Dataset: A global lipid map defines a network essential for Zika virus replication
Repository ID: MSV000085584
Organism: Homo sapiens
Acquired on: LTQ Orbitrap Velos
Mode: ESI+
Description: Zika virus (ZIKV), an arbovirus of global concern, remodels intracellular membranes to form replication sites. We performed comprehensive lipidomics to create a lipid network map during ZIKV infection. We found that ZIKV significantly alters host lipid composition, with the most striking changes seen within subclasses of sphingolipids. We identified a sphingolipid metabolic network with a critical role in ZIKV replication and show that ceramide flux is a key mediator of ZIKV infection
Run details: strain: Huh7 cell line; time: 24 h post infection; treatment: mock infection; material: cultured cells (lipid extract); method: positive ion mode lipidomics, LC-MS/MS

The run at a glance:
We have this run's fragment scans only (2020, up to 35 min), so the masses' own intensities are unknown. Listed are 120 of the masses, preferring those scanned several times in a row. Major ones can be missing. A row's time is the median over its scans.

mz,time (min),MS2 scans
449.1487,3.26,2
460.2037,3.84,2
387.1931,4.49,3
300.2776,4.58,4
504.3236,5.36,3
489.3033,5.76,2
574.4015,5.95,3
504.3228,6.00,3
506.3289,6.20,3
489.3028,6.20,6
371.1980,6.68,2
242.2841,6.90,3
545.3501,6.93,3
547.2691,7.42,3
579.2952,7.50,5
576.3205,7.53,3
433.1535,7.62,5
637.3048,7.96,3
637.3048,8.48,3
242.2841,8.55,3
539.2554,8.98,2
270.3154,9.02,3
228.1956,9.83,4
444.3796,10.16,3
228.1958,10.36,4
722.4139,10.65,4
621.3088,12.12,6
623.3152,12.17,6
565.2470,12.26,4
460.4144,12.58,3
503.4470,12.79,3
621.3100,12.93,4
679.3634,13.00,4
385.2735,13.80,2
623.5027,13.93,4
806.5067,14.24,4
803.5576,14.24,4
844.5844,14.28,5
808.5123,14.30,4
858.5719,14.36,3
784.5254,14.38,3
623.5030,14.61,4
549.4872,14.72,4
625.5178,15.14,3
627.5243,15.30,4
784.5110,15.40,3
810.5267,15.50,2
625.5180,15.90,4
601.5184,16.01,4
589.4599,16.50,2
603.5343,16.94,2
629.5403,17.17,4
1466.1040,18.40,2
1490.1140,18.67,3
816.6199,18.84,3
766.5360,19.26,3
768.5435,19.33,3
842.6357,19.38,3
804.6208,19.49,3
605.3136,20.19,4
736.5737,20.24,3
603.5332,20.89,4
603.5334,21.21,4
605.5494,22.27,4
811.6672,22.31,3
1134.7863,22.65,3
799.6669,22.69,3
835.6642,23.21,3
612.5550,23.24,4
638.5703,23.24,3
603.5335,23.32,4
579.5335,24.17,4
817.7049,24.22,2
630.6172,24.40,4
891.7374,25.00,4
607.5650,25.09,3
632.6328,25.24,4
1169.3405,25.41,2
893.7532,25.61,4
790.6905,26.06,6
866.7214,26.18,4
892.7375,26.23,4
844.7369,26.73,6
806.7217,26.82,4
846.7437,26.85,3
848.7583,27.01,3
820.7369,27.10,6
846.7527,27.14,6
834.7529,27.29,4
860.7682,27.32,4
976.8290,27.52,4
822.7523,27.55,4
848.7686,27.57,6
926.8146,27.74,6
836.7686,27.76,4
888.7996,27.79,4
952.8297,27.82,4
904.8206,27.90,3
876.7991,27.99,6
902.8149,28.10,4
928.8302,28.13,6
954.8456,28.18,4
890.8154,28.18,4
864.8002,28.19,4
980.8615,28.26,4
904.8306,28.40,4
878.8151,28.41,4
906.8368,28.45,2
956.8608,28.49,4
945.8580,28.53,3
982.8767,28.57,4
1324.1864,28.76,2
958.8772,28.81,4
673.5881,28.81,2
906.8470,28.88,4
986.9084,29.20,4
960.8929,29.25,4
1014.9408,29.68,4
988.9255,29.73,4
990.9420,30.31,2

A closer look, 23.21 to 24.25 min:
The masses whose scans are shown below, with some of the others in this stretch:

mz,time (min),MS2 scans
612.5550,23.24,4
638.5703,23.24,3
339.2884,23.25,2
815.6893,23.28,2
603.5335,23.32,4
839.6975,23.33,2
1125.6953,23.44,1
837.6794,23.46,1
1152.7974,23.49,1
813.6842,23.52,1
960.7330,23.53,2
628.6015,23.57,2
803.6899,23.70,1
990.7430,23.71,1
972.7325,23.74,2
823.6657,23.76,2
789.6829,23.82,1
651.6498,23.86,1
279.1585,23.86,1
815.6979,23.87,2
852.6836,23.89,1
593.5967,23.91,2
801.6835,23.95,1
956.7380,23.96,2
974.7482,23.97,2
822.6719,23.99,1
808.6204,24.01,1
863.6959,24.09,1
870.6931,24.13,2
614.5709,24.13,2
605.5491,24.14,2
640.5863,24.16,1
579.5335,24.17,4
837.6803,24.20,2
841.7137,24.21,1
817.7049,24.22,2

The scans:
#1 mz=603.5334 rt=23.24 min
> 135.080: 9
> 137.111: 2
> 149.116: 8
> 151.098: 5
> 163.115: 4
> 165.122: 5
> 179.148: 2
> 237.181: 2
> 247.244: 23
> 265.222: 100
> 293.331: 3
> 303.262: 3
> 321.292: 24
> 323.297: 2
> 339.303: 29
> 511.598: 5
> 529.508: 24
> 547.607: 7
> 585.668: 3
The ion is C39H71O4+. This scan alone may not settle the call. Some main peaks are unassigned, so the spectrum may be mixed.

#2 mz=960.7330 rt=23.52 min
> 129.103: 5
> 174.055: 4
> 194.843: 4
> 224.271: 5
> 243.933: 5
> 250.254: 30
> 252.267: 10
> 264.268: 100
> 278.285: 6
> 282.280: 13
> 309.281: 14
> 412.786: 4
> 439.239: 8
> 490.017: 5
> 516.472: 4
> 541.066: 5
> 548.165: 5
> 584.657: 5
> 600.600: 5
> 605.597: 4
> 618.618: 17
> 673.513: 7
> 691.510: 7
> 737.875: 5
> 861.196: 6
Likely formula C53H101NO13 ([M+H]+, ion C53H102NO13+). Likely class: Sphingolipids.
Annotated peaks:
  m/z 618.618 C41H80NO2+
  m/z 282.280 C18H36NO+
  m/z 264.268 C18H34N+
  m/z 250.254 C17H32N+
  m/z 174.055 C10H8NO2+

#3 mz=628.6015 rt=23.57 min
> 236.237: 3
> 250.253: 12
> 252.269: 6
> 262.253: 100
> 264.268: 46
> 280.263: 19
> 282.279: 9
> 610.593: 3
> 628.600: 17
The ion is C42H78NO2+.
Annotated peaks:
  m/z 628.600 C42H78NO2+ (precursor)
  m/z 282.279 C18H36NO+
  m/z 280.263 C18H34NO+
  m/z 264.268 C18H34N+
  m/z 262.253 C18H32N+
  m/z 252.269 C17H34N+
  m/z 250.253 C17H32N+

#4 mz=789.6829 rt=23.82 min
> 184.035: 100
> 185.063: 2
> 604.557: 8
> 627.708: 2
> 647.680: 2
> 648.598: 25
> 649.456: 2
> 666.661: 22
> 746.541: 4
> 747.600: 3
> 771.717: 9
Ion formula probably C45H94N2O6P+. Another ion of the same compound would help confirm this.

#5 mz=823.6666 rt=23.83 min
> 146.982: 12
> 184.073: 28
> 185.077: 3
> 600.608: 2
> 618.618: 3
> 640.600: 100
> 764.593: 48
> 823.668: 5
Likely formula C46H93N2O6P ([M+Na]+, ion C46H93N2NaO6P+). Likely class: Sphingolipids.
Annotated peaks:
  m/z 823.668 C46H93N2NaO6P+ (precursor)
  m/z 764.593 C43H84NNaO6P+ (C3H9N lost)
  m/z 146.982 C2H5NaO4P+

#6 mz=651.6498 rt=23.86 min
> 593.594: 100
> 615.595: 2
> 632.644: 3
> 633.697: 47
Likely inorganic or metal-containing ion.

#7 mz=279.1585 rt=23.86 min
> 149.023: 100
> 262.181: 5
Likely formula C16H22O4 ([M+H]+, ion C16H23O4+). Likely class: Benzene and substituted derivatives.
Chance of each structure for C16H22O4 [M+H]+:
  Diisobutyl phthalate, CC(C)COC(=O)c1ccccc1C(=O)OCC(C)C, p=0.11
  Dibutyl phthalate, CCCCOC(=O)c1ccccc1C(=O)OCCCC, p=0.10
  Octyl hydrogen phthalate, CCCCCCCCOC(=O)c1ccccc1C(=O)O, p=0.08
  MEHP, CCCCC(CC)COC(=O)c1ccccc1C(=O)O, p=0.07
  other, p=0.64
Annotated peaks:
  m/z 149.023 C8H5O3+

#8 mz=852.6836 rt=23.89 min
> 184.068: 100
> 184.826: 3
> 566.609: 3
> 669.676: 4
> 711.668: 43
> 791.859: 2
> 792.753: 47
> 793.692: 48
Ion formula probably C50H95NO7P+.

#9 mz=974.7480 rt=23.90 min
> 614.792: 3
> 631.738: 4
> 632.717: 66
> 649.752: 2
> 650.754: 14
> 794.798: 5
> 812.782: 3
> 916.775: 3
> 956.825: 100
Ion formula probably C54H104NO13+. This scan alone may not settle the call. Some main peaks are unassigned, so the spectrum may be mixed.

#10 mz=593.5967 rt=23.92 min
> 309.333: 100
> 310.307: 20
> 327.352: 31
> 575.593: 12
The ion is C38H77N2O2+. Some main peaks are unassigned, so the spectrum may be mixed.

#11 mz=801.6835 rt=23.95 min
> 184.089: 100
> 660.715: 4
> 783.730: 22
A weak lead: SM 41:1;O2, C46H93N2O6P, [M+H]+.

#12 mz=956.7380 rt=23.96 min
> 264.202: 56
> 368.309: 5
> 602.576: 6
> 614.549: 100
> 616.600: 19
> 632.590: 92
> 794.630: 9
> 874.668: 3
The ion is C54H102NO12+. This scan alone may not settle the call.

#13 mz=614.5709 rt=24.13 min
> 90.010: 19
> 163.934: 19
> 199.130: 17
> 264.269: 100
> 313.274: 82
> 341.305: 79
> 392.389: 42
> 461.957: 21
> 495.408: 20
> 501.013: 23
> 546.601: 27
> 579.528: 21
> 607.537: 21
The ion is C37H76NO5+. Likely class: Glycerolipids.
Annotated peaks:
  m/z 341.305 C21H41O3+
  m/z 313.274 C19H37O3+
  m/z 264.269 C18H34N+

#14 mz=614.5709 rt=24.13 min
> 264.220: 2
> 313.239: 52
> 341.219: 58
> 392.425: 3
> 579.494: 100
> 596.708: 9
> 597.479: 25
Ion formula probably C37H76NO5+. This scan alone may not settle the call. Some main peaks are unassigned, so the spectrum may be mixed.

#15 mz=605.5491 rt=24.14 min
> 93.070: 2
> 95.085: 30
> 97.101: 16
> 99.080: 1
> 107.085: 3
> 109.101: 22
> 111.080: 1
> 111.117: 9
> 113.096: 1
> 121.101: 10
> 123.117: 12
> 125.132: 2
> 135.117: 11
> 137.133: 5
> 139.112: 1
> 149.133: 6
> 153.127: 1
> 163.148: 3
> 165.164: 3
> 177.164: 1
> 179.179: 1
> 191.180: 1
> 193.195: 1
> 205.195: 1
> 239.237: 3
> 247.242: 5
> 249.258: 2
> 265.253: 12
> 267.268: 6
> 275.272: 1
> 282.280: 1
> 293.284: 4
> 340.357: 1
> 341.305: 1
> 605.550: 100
Likely formula C39H74O5 ([M+H-H2O]+, ion C39H73O4+). Likely class: Glycerolipids.
Annotated peaks:
  m/z 605.550 C39H73O4+ (precursor)
  m/z 293.284 C20H37O+
  m/z 275.272 C20H35+
  m/z 267.268 C18H35O+
  m/z 265.253 C18H33O+
  m/z 249.258 C18H33+
  m/z 247.242 C18H31+
  m/z 239.237 C16H31O+
  m/z 165.164 C12H21+
  m/z 163.148 C12H19+
  m/z 149.133 C11H17+
  m/z 137.133 C10H17+
  m/z 135.117 C10H15+
  m/z 125.132 C9H17+
  m/z 123.117 C9H15+
  m/z 121.101 C9H13+
  m/z 111.117 C8H15+
  m/z 111.080 C7H11O+
  m/z 109.101 C8H13+
  m/z 107.085 C8H11+
  m/z 97.101 C7H13+
  m/z 95.085 C7H11+
  m/z 93.070 C7H9+

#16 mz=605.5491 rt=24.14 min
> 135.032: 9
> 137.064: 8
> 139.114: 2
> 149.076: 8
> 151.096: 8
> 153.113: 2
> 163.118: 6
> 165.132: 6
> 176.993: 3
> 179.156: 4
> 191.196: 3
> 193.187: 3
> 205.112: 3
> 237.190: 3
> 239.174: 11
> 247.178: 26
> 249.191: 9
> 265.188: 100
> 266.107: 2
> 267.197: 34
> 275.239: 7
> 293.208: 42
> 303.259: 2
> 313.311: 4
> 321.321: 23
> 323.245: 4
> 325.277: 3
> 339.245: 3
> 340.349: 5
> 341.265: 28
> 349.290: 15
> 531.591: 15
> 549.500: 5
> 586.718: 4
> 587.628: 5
The ion is C39H73O4+. This scan alone may not settle the call.

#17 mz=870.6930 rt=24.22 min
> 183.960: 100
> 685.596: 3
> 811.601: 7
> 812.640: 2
Ion formula probably C50H97NO8P+. This scan alone may not settle the call. Some main peaks are unassigned, so the spectrum may be mixed.

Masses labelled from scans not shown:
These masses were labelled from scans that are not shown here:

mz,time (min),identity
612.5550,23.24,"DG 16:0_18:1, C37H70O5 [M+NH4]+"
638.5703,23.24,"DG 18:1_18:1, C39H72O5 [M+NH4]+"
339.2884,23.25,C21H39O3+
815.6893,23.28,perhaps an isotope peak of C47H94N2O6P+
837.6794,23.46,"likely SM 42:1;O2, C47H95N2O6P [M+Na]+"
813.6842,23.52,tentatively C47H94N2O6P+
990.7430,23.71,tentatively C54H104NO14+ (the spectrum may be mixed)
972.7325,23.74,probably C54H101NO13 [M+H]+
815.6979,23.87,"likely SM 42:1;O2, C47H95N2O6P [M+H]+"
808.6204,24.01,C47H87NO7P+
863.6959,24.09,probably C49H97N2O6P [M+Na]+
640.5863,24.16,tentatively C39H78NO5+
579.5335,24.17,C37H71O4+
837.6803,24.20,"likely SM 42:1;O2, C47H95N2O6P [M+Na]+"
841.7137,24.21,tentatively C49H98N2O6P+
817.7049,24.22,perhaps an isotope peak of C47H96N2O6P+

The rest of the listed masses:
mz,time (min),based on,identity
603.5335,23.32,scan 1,probably C39H71O4+ (the spectrum may be mixed)
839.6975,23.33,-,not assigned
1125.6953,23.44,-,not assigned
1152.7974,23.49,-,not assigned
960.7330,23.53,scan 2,probably C53H101NO13 [M+H]+
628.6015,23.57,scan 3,C42H78NO2+
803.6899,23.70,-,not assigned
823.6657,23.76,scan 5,probably C46H93N2O6P [M+Na]+
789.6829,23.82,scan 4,tentatively C45H94N2O6P+
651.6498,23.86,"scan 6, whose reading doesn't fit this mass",not assigned
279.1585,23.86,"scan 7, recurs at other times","probably C16H22O4 [M+H]+ (perhaps background, or a peak's tail)"
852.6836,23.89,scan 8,tentatively C50H95NO7P+
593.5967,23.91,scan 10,probably C38H77N2O2+ (the spectrum may be mixed)
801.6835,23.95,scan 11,"tentatively SM 41:1;O2, C46H93N2O6P [M+H]+"
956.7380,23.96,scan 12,probably C54H102NO12+
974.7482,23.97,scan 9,tentatively C54H104NO13+ (the spectrum may be mixed)
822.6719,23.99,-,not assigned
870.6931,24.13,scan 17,tentatively C50H97NO8P+ (the spectrum may be mixed)
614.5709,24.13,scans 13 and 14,C37H76NO5+
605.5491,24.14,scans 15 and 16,probably C39H74O5 [M+H-H2O]+